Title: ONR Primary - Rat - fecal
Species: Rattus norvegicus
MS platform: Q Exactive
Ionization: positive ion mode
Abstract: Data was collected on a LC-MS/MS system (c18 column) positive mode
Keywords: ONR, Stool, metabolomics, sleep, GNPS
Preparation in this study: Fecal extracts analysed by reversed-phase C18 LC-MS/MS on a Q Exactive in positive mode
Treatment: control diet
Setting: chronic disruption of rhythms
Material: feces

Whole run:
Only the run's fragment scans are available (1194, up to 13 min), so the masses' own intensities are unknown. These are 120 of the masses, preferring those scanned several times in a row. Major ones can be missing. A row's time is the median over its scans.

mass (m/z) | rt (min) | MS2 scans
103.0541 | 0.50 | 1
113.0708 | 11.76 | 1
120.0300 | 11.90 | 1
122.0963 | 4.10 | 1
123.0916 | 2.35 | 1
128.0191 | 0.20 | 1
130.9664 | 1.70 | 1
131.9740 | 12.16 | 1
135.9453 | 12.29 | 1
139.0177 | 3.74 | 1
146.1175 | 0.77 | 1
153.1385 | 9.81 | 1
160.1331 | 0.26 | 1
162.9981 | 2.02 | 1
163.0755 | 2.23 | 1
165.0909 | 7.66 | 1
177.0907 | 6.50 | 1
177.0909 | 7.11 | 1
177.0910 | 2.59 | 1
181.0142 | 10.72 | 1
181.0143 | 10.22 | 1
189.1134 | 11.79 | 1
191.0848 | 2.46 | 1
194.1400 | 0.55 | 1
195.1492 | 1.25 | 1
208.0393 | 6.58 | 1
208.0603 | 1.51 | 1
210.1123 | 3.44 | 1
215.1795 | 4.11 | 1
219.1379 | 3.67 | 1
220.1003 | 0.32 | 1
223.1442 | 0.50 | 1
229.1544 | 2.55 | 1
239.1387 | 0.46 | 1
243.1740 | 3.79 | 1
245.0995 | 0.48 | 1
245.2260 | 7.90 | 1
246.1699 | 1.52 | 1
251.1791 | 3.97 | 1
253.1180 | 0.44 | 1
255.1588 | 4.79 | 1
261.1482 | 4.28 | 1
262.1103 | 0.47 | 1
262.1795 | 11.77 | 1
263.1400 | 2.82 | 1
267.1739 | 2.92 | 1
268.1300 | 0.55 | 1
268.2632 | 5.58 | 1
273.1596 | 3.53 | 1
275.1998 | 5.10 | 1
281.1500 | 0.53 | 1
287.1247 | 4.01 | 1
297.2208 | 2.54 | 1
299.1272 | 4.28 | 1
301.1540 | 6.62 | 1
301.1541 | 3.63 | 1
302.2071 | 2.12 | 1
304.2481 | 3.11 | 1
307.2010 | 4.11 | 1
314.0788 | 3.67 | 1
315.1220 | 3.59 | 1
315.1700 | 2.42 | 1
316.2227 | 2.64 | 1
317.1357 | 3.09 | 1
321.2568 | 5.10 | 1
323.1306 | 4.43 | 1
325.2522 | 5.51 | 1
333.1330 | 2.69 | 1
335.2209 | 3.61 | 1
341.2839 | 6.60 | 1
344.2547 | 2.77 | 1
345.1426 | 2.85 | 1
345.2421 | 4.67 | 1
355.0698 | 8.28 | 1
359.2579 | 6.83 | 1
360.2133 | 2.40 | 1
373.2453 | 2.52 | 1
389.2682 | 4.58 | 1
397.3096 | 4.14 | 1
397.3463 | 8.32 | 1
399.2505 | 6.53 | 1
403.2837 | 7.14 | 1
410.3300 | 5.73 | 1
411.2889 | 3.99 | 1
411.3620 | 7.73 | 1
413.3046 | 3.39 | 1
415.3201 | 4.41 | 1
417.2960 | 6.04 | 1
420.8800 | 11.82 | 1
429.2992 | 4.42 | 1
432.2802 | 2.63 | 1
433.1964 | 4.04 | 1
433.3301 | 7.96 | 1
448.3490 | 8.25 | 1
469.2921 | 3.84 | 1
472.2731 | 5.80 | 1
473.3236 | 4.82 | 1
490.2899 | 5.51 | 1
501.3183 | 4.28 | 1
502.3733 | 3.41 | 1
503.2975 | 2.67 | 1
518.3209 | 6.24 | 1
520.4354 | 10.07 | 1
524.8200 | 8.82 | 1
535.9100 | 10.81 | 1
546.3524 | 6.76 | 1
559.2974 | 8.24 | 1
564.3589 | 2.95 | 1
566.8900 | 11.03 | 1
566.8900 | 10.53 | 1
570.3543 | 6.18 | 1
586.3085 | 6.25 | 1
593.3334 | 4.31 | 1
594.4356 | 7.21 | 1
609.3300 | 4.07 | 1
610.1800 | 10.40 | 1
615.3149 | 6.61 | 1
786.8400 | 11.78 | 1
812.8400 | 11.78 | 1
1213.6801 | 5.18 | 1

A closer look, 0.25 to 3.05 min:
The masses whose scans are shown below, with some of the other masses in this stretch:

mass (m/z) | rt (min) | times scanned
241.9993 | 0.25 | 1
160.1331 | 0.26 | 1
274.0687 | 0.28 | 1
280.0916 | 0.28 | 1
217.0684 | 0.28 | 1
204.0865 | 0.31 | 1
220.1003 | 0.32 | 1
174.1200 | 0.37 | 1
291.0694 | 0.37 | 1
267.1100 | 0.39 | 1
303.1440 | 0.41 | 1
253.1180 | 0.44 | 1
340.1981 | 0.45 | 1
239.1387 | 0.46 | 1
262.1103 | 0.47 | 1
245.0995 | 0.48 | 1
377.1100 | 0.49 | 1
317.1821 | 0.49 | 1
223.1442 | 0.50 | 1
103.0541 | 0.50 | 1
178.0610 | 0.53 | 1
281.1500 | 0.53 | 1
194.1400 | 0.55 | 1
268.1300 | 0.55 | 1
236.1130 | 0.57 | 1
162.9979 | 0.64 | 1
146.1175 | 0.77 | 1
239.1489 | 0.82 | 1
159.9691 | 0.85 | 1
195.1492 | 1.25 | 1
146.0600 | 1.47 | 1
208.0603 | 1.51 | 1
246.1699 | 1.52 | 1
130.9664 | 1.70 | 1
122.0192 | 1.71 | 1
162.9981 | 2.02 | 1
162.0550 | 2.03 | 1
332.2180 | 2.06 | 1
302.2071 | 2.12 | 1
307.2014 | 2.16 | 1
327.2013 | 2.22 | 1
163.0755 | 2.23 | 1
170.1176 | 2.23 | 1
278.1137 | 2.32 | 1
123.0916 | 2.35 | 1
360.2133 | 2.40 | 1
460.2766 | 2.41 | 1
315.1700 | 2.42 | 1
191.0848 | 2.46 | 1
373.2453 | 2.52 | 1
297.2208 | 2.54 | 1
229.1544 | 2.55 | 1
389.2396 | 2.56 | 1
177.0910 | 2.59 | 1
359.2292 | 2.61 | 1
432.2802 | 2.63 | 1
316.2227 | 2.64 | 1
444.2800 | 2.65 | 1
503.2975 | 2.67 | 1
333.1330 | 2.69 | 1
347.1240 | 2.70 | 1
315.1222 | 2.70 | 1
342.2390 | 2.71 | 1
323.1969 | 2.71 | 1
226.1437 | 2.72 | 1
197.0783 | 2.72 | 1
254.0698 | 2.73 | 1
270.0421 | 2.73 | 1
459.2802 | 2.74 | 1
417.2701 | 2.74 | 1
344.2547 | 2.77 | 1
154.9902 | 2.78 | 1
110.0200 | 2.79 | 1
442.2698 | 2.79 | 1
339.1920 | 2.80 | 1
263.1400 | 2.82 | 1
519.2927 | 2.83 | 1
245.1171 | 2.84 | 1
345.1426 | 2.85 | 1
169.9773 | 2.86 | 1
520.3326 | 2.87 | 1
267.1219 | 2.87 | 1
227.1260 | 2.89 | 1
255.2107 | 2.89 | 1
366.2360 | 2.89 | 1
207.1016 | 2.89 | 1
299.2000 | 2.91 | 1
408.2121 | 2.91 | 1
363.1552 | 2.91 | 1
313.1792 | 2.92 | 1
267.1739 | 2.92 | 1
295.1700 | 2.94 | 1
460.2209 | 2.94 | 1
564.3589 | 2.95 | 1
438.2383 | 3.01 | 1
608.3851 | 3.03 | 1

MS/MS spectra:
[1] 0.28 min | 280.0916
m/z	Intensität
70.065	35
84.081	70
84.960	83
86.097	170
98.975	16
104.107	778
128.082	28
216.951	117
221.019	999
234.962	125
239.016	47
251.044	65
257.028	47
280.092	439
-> Glycero-3-phosphocholine, C[N+](C)(C)CCOP(=O)([O-])OCC(O)CO; C8H20NO6P, [M+Na]+. No standard was run. Likely class: Glycerophospholipids.
Ranked candidates for C8H20NO6P [M+Na]+: Glycero-3-phosphocholine, C[N+](C)(C)CCOP(=O)([O-])OCC(O)CO, p=95%; not listed, p=5%
Assigned peaks: 280.092: C8H20NNaO6P+ precursor; 221.019: C5H11NaO6P+ from *CCOP(=O)([O-])OCC(O)CO; 104.107: C5H14NO+ choline; 86.097: C5H12N+; 84.081: C5H10N+

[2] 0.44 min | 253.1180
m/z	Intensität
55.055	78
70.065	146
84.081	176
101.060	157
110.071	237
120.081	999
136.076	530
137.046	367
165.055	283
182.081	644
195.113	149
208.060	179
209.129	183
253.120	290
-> Ion C12H17N2O4+, likely [M+H]+ of C12H16N2O4; structure open.
Assigned peaks: 253.120: C12H17N2O4+ precursor; 209.129: C11H17N2O2+ loss of CO2; 208.060: C10H10NO4+ loss of C2H7N; 195.113: C10H15N2O2+ loss of C2H2O2; 182.081: C9H12NO3+ loss of C3H5NO; 165.055: C9H9O3+ loss of C3H8N2O; 136.076: C8H10NO+; 120.081: C8H10N+; 101.060: C5H9O2+; 84.081: C5H10N+; 70.065: C4H8N+; 55.055: C4H7+

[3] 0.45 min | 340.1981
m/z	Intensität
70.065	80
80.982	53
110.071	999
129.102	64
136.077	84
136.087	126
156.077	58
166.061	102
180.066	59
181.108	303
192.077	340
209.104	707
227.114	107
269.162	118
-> Ion C15H26N5O4+, likely [M+H]+ of C15H25N5O4; structure open. Likely class: Polypeptides.
Ranked candidates for C15H25N5O4 [M+H]+: CCC(C)C(NC(=O)C(Cc1cnc[nH]1)NC(=O)C(C)N)C(=O)O, p=14%; CC(C)CC(NC(=O)C(Cc1cnc[nH]1)NC(=O)C(C)N)C(=O)O, p=13%; not listed, p=73%
Assigned peaks: 269.162: C12H21N4O3+ loss of C3H5NO; 227.114: C9H15N4O3+; 209.104: C9H13N4O2+; 192.077: C9H10N3O2+; 181.108: C8H13N4O+; 180.066: C9H10NO3+; 166.061: C7H8N3O2+; 156.077: C6H10N3O2+; 136.087: C7H10N3+; 136.077: C8H10NO+; 129.102: C6H13N2O+; 110.071: C5H8N3+; 70.065: C4H8N+

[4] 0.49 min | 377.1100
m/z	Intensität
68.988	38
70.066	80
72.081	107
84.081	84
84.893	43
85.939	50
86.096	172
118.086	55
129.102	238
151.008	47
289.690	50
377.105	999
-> Low-mass fragments fit 129.102 C6H13N2O+, 118.086 C5H12NO2+, 86.096 C5H12N+, 84.081 C5H10N+, 72.081 C4H10N+, 70.066 C4H8N+. Often a marker: 86.096 (leucine or isoleucine immonium), 84.081 (lysine or pipecolate immonium), 70.066 (proline immonium); isomers are possible. Candidate ion formulas, none certain: C17H21N4O2S2+ 0.42; C19H16F3N2O3+ 0.08.

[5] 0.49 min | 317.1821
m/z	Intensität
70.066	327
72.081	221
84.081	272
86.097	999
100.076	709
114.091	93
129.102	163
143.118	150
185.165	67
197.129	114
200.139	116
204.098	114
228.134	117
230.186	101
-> Ion C13H25N4O5+, likely [M+H]+ of C13H24N4O5; structure open.
Assigned peaks: 230.186: C11H24N3O2+ loss of C2HNO3; 228.134: C10H18N3O3+ loss of C3H7NO2; 204.098: C7H14N3O4+; 200.139: C9H18N3O2+; 197.129: C10H17N2O2+; 185.165: C10H21N2O+; 143.118: C7H15N2O+; 129.102: C6H13N2O+; 114.091: C6H12NO+; 100.076: C5H10NO+; 86.097: C5H12N+; 84.081: C5H10N+; 72.081: C4H10N+; 70.066: C4H8N+

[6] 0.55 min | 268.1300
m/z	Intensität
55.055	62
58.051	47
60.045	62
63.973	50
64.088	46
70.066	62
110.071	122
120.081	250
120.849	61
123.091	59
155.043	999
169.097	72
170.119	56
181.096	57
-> Low-mass fragments fit 169.097 C8H13N2O2+, 123.091 C7H11N2+, 120.081 C8H10N+, 110.071 C5H8N3+, 70.066 C4H8N+, 60.045 C2H6NO+, 55.055 C4H7+. Often a marker: 120.081 (phenylalanine immonium); isomers are possible.

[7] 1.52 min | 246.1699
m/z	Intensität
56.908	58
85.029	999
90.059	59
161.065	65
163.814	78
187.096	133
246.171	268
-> Tentative composition C12H24NO4+.
Assigned peaks: 246.171: C12H24NO4+ precursor; 187.096: C9H15O4+ loss of C3H9N; 85.029: C4H5O2+

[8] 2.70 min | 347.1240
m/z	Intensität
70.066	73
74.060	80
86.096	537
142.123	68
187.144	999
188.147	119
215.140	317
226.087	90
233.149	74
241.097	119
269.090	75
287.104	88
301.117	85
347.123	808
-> Tentative composition C17H19N2O6+. This scan alone may not settle the call.

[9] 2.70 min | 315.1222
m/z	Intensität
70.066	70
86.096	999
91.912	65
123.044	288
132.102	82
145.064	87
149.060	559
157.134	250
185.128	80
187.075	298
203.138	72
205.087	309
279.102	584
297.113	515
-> Neutral losses: 2 H2O to 279.102. Low-mass fragments fit 157.134 C8H17N2O+, 132.102 C6H14NO2+, 123.044 C7H7O2+, 86.096 C5H12N+, 70.066 C4H8N+. Often a marker: 86.096 (leucine or isoleucine immonium); isomers are possible.

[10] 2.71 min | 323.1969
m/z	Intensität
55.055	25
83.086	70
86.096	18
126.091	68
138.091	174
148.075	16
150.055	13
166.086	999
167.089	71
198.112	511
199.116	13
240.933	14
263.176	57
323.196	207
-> Candidate ion formulas, none certain: C17H27N2O4+ 0.54. Under C17H27N2O4+: assigned ions: 263.176 C15H23N2O2+, 198.112 C10H16NO3+, 166.086 C9H12NO2+, 138.091 C8H12NO+, 126.091 C7H12NO+, 83.086 C6H11+.

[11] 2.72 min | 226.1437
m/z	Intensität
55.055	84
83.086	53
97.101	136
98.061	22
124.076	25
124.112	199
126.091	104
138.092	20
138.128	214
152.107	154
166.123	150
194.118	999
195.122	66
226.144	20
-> Ion C12H20NO3+, likely [M+H]+ of C12H19NO3; structure open.
Assigned peaks: 226.144: C12H20NO3+ precursor; 194.118: C11H16NO2+ loss of CH4O; 166.123: C10H16NO+ loss of C2H4O2; 152.107: C9H14NO+ loss of C3H6O2; 138.128: C9H16N+ loss of C3H4O3; 126.091: C7H12NO+; 124.112: C8H14N+; 97.101: C7H13+; 83.086: C6H11+; 55.055: C4H7+

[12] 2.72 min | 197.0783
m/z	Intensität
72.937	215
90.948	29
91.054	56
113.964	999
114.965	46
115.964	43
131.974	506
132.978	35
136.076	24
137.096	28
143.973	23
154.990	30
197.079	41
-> Reads as inorganic or metal-containing ion.

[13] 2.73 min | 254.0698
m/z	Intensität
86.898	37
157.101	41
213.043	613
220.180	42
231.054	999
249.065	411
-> Reads as metal adduct ion.

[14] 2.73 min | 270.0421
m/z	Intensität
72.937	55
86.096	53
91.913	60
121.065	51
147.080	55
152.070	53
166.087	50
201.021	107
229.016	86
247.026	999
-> Low-mass fragments fit 166.087 C9H12NO2+, 152.070 C8H10NO2+, 121.065 C8H9O+.

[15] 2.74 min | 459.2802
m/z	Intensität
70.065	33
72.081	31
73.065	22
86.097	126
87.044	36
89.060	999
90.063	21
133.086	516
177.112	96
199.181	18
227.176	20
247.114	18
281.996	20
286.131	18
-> Low-mass fragments fit 133.086 C6H13O3+, 89.060 C4H9O2+, 86.097 C5H12N+. Often a marker: 133.086 (polyethylene glycol unit), 89.060 (polyethylene glycol unit); isomers are possible.

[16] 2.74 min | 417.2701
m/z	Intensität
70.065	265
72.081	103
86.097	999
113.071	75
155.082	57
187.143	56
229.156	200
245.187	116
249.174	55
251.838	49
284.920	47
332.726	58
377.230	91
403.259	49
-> Ion C19H37N4O6+, likely [M+H]+ of C19H36N4O6; structure open. Likely class: Polypeptides. This scan alone may not settle the call.
Assigned peaks: 245.187: C12H25N2O3+; 229.156: C11H21N2O3+; 187.143: C9H19N2O2+; 155.082: C7H11N2O2+; 113.071: C5H9N2O+; 86.097: C5H12N+; 72.081: C4H10N+; 70.065: C4H8N+

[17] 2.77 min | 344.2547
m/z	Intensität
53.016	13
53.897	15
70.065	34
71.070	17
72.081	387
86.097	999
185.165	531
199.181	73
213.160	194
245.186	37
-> Ion C17H34N3O4+, likely [M+H]+ of C17H33N3O4; structure open. Likely class: Polypeptides.
Ranked candidates for C17H33N3O4 [M+H]+: Val-Ile-Ile, CCC(C)C(NC(=O)C(NC(=O)C(N)C(C)C)C(C)CC)C(=O)O, p=6%; Val-Ile-Leu, CCC(C)C(NC(=O)C(N)C(C)C)C(=O)NC(CC(C)C)C(=O)O, p=4%; Val-Leu-Ile, CCC(C)C(NC(=O)C(CC(C)C)NC(=O)C(N)C(C)C)C(=O)O, p=3%; not listed, p=87%
Assigned peaks: 213.160: C11H21N2O2+; 199.181: C11H23N2O+; 185.165: C10H21N2O+; 86.097: C5H12N+; 72.081: C4H10N+

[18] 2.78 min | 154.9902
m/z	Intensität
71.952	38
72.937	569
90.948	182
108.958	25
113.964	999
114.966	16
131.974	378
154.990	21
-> Reads as inorganic or metal-containing ion.

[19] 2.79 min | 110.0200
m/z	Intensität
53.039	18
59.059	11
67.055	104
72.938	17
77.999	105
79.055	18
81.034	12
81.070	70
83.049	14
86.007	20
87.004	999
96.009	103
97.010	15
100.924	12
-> Reads as inorganic or metal-containing ion. This scan alone may not settle the call.

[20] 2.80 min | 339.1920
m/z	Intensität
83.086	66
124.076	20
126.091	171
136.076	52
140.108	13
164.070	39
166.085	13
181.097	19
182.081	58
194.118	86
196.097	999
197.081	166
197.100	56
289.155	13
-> Low-mass fragments fit 136.076 C8H10NO+, 126.091 C7H12NO+, 83.086 C6H11+. Candidate ion formulas, none certain: C17H27N2O5+ 0.21.

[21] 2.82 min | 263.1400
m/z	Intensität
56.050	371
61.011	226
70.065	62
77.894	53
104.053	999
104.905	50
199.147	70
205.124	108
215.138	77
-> Tentative composition C14H19N2O3+. May be an in-source fragment. Some main peaks are unassigned, so the spectrum may be mixed.

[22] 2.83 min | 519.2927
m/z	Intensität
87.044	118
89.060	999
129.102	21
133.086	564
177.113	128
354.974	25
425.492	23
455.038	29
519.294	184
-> Low-mass fragments fit 133.086 C6H13O3+, 89.060 C4H9O2+, 87.044 C4H7O2+. Often a marker: 133.086 (polyethylene glycol unit), 89.060 (polyethylene glycol unit); isomers are possible. Candidate ion formulas, none certain: C27H44NaO8+ 0.37; C29H43O8+ 0.10.

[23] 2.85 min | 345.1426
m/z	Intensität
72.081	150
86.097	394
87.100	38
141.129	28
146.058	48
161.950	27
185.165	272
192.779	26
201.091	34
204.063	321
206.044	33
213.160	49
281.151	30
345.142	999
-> Low-mass fragments fit 86.097 C5H12N+, 72.081 C4H10N+. Often a marker: 86.097 (leucine or isoleucine immonium); isomers are possible.

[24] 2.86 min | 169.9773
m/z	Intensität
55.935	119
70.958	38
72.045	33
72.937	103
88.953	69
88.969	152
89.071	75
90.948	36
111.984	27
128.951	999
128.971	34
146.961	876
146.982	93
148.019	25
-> Reads as inorganic or metal-containing ion.

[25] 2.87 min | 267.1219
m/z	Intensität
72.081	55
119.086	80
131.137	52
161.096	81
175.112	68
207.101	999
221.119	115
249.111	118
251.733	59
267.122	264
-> Ion C14H19O5+, likely [M+H]+ of C14H18O5; structure open.
Ranked candidates for C14H18O5 [M+H]+: Cc1c(C=CCCC(=O)O)oc(CCC(=O)O)c1C (in silico), p=17%; not listed, p=83%
Assigned peaks: 267.122: C14H19O5+ precursor; 207.101: C12H15O3+ loss of C2H4O2; 175.112: C12H15O+ loss of C2H4O4; 161.096: C11H13O+; 119.086: C9H11+

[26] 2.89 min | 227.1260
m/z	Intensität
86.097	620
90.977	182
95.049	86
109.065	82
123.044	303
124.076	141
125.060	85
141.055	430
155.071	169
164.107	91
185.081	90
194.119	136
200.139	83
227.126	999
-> Low-mass fragments fit 164.107 C10H14NO+, 155.071 C8H11O3+, 95.049 C6H7O+, 86.097 C5H12N+. Often a marker: 86.097 (leucine or isoleucine immonium); isomers are possible.

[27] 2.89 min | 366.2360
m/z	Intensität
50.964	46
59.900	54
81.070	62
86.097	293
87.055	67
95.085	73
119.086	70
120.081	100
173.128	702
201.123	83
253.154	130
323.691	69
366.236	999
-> Low-mass fragments fit 173.128 C8H17N2O2+, 120.081 C8H10N+, 119.086 C9H11+, 95.085 C7H11+, 87.055 C3H7N2O+, 86.097 C5H12N+, 81.070 C6H9+. Often a marker: 86.097 (leucine or isoleucine immonium); isomers are possible.

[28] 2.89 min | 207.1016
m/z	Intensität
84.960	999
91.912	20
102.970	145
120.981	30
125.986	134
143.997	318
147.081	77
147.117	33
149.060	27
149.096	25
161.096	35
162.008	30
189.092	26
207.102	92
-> Reads as calcium adduct ion (CaC6H19N2O3+).

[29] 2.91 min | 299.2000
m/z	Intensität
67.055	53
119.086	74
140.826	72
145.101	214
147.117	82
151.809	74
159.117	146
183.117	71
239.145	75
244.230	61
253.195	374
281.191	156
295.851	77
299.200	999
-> The ion is C20H27O2+.
Assigned peaks: 299.200: C20H27O2+ precursor; 281.191: C20H25O+ loss of H2O; 253.195: C19H25+ loss of CH2O2; 183.117: C14H15+; 159.117: C12H15+; 147.117: C11H15+; 145.101: C11H13+; 119.086: C9H11+; 67.055: C5H7+

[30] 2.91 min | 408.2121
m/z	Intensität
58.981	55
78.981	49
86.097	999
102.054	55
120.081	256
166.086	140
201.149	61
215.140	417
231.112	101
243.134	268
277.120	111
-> Tentatively Ile-Glu-Phe, CCC(C)C(N)C(=O)NC(CCC(=O)O)C(=O)NC(Cc1ccccc1)C(=O)O or a related isomer (C20H29N3O6, [M+H]+).
Ranked candidates for C20H29N3O6 [M+H]+: Ile-Glu-Phe, CCC(C)C(N)C(=O)NC(CCC(=O)O)C(=O)NC(Cc1ccccc1)C(=O)O, p=34%; Leu-Glu-Phe, CC(C)CC(N)C(=O)NC(CCC(=O)O)C(=O)NC(Cc1ccccc1)C(=O)O, p=9%; Glu-Ile-Phe, CCC(C)C(NC(=O)C(N)CCC(=O)O)C(=O)NC(Cc1ccccc1)C(=O)O, p=4%; not listed, p=53%
Assigned peaks: 243.134: C11H19N2O4+; 215.140: C10H19N2O3+; 201.149: C11H21O3+; 166.086: C9H12NO2+; 120.081: C8H10N+; 102.054: C4H8NO2+; 86.097: C5H12N+

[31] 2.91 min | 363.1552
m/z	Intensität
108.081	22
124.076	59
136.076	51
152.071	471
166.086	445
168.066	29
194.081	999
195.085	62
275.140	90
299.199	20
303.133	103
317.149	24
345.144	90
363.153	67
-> Tentative composition C18H23N2O6+.
Assigned peaks: 363.153: C18H23N2O6+ precursor; 345.144: C18H21N2O5+ loss of H2O; 303.133: C16H19N2O4+ loss of C2H4O2; 275.140: C15H19N2O3+ loss of C3H4O3; 194.081: C10H12NO3+; 166.086: C9H12NO2+; 152.071: C8H10NO2+; 136.076: C8H10NO+; 124.076: C7H10NO+

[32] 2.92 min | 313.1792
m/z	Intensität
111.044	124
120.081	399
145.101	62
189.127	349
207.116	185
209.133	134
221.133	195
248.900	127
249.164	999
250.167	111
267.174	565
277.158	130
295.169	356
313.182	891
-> Neutral losses: H2O to 295.169, 2 H2O to 277.158, CH2O2 to 267.174, CH2O2 + H2O to 249.164. Low-mass fragments fit 145.101 C11H13+, 120.081 C8H10N+, 111.044 C6H7O2+. Often a marker: 120.081 (phenylalanine immonium); isomers are possible.

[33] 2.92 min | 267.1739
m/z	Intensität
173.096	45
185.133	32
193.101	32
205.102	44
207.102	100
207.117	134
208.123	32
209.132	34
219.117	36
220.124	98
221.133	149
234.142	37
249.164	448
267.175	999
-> The ion is C19H23O+.
Assigned peaks: 267.175: C19H23O+ precursor; 249.164: C19H21+ loss of H2O; 221.133: C17H17+ loss of C2H6O; 220.124: C17H16+•; 219.117: C17H15+; 209.132: C16H17+ loss of C3H6O; 207.117: C16H15+ loss of C3H8O; 205.102: C16H13+; 193.101: C15H13+ loss of C4H10O; 185.133: C14H17+ loss of C5H6O; 173.096: C12H13O+ loss of C7H10

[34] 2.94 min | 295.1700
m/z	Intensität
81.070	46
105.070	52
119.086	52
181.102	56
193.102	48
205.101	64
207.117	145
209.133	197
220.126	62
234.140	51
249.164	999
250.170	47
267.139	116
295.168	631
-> The ion is C20H23O2+.
Assigned peaks: 295.168: C20H23O2+ precursor; 267.139: C18H19O2+ loss of C2H4; 249.164: C19H21+ loss of CH2O2; 209.133: C16H17+ loss of C4H6O2; 207.117: C16H15+ loss of C4H8O2; 205.101: C16H13+ loss of C4H10O2; 193.102: C15H13+; 181.102: C14H13+; 119.086: C9H11+; 105.070: C8H9+; 81.070: C6H9+

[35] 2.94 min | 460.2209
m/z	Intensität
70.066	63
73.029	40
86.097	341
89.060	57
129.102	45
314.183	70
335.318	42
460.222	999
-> Tentative composition C25H31N3NaO4+. This scan alone may not settle the call.
Assigned peaks: 460.222: C25H31N3NaO4+ precursor; 314.183: C16H25N3NaO2+; 129.102: C6H13N2O+; 86.097: C5H12N+; 73.029: C3H5O2+; 70.066: C4H8N+

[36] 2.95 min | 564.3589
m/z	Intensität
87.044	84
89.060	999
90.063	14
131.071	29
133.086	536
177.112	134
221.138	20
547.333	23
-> [M+NH4]+ of dodecaethylene glycol (C24H50O13); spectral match. OCCOCCOCCOCCOCCOCCOCCOCCOCCOCCOCCOCCO. Belongs to Organic oxygen compounds > Organooxygen compounds.
Assigned peaks: 547.333: C24H51O13+ loss of NH3; 221.138: C10H21O5+ from *CCOCCOCCOCCOCCO; 177.112: C8H17O4+ from *CCOCCOCCOCCO; 133.086: C6H13O3+ from *CCOCCOCCO; 131.071: C6H11O3+; 89.060: C4H9O2+ from *CCOCCO; 87.044: C4H7O2+

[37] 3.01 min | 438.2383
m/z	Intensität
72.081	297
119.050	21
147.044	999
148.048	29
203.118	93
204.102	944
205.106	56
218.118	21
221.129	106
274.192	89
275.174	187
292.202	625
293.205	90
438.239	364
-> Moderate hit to Dicoumaroyl Spermidine, O=C(C=Cc1ccc(O)cc1)NCCCCNCCCNC(=O)C=Cc1ccc(O)cc1; C25H31N3O4 as [M+H]+. The formula is firmer than the structure. Class: Benzene and substituted derivatives.
Assigned peaks: 438.239: C25H32N3O4+ precursor; 292.202: C16H26N3O2+; 275.174: C16H23N2O2+; 274.192: C16H24N3O+; 221.129: C12H17N2O2+; 204.102: C12H14NO2+; 203.118: C12H15N2O+; 147.044: C9H7O2+; 119.050: C8H7O+; 72.081: C4H10N+

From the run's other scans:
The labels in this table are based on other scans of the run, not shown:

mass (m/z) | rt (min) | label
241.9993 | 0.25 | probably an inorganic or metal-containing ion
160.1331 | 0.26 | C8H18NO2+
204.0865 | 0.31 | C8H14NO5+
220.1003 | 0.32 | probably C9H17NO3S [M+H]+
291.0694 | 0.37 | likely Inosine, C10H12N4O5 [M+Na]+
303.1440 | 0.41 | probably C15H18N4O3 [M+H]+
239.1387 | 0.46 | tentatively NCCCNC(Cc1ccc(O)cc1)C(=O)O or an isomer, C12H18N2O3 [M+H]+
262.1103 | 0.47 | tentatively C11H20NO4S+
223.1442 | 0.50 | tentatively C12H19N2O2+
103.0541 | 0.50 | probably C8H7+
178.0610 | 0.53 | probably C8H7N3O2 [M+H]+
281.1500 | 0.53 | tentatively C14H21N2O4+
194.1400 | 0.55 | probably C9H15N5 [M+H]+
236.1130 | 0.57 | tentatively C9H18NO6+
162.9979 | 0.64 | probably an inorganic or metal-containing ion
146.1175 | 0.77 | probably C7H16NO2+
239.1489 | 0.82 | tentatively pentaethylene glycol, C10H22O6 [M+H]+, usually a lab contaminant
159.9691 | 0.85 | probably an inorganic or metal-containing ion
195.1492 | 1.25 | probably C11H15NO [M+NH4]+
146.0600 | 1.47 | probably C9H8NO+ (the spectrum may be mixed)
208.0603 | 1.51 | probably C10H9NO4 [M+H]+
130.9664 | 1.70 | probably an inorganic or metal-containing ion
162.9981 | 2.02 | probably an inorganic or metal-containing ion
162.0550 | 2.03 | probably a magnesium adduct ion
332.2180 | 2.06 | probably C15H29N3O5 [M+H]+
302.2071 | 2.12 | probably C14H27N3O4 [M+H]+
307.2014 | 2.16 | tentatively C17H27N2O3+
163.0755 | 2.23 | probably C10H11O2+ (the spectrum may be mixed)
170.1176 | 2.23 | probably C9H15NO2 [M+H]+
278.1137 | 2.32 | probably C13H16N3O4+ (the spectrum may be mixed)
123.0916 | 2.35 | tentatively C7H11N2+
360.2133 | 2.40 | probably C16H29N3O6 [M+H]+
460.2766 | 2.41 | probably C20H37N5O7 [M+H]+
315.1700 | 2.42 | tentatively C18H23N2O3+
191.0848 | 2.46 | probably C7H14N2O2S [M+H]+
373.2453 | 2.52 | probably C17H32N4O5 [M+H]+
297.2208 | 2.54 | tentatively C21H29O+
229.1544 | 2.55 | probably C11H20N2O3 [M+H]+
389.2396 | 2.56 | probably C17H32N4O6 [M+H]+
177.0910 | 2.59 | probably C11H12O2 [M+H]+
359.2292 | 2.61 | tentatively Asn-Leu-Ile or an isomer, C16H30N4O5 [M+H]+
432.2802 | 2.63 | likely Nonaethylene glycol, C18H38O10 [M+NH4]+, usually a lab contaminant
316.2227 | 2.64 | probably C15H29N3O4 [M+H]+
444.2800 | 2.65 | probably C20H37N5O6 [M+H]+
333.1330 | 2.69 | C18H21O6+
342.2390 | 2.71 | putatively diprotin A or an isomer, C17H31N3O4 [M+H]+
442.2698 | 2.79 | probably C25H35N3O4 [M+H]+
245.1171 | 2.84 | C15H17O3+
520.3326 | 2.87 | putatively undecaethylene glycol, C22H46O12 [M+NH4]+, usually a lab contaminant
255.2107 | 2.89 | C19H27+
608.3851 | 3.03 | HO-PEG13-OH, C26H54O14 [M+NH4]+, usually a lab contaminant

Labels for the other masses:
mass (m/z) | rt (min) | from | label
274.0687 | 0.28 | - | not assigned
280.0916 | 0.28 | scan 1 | Glycero-3-phosphocholine, C8H20NO6P [M+Na]+
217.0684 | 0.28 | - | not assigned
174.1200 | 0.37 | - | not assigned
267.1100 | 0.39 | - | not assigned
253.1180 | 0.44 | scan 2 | probably C12H16N2O4 [M+H]+
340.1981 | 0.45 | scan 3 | probably C15H25N5O4 [M+H]+
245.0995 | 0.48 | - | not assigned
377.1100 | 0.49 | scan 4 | not assigned
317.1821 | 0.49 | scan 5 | probably C13H24N4O5 [M+H]+
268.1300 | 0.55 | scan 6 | not assigned
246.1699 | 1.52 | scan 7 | tentatively C12H24NO4+
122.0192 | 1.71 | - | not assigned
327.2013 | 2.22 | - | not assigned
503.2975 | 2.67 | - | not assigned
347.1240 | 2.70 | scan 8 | tentatively C17H19N2O6+
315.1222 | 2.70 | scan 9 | not assigned
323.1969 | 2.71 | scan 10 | not assigned
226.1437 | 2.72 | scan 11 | probably C12H19NO3 [M+H]+
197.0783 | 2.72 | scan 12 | probably an inorganic or metal-containing ion
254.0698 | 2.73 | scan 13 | probably a metal adduct ion
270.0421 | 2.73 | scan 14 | not assigned
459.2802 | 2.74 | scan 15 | not assigned
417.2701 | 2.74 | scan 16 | probably C19H36N4O6 [M+H]+
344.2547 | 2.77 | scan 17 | probably C17H33N3O4 [M+H]+
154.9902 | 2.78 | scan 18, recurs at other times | probably an inorganic or metal-containing ion (perhaps background, or a peak's tail)
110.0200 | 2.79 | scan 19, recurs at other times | probably an inorganic or metal-containing ion (perhaps background, or a peak's tail)
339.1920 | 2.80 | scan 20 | not assigned
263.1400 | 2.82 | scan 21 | tentatively C14H19N2O3+ (the spectrum may be mixed)
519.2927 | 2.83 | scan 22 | not assigned
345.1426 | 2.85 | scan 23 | not assigned
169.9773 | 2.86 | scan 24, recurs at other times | probably an inorganic or metal-containing ion (perhaps background, or a peak's tail)
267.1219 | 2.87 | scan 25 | probably C14H18O5 [M+H]+
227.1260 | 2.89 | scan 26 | not assigned
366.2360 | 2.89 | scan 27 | not assigned
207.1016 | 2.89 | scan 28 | probably a calcium adduct ion
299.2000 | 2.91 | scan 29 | C20H27O2+
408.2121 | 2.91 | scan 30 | tentatively Ile-Glu-Phe or an isomer, C20H29N3O6 [M+H]+
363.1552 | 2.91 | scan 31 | tentatively C18H23N2O6+
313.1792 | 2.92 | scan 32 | not assigned
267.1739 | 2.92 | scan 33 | C19H23O+
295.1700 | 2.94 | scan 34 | C20H23O2+
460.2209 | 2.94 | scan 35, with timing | probably [M+Na]+ of the molecule that gives 438.2383 (tentatively Dicoumaroyl Spermidine or an isomer)
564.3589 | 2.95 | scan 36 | putatively dodecaethylene glycol, C24H50O13 [M+NH4]+, usually a lab contaminant
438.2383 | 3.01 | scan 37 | tentatively Dicoumaroyl Spermidine or an isomer, C25H31N3O4 [M+H]+

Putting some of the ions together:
- At 3.01 min, 2 masses probably come from one molecule, tentatively Dicoumaroyl Spermidine or an isomer (C25H31N3O4): 438.2383 [M+H]+ and 460.2209 [M+Na]+.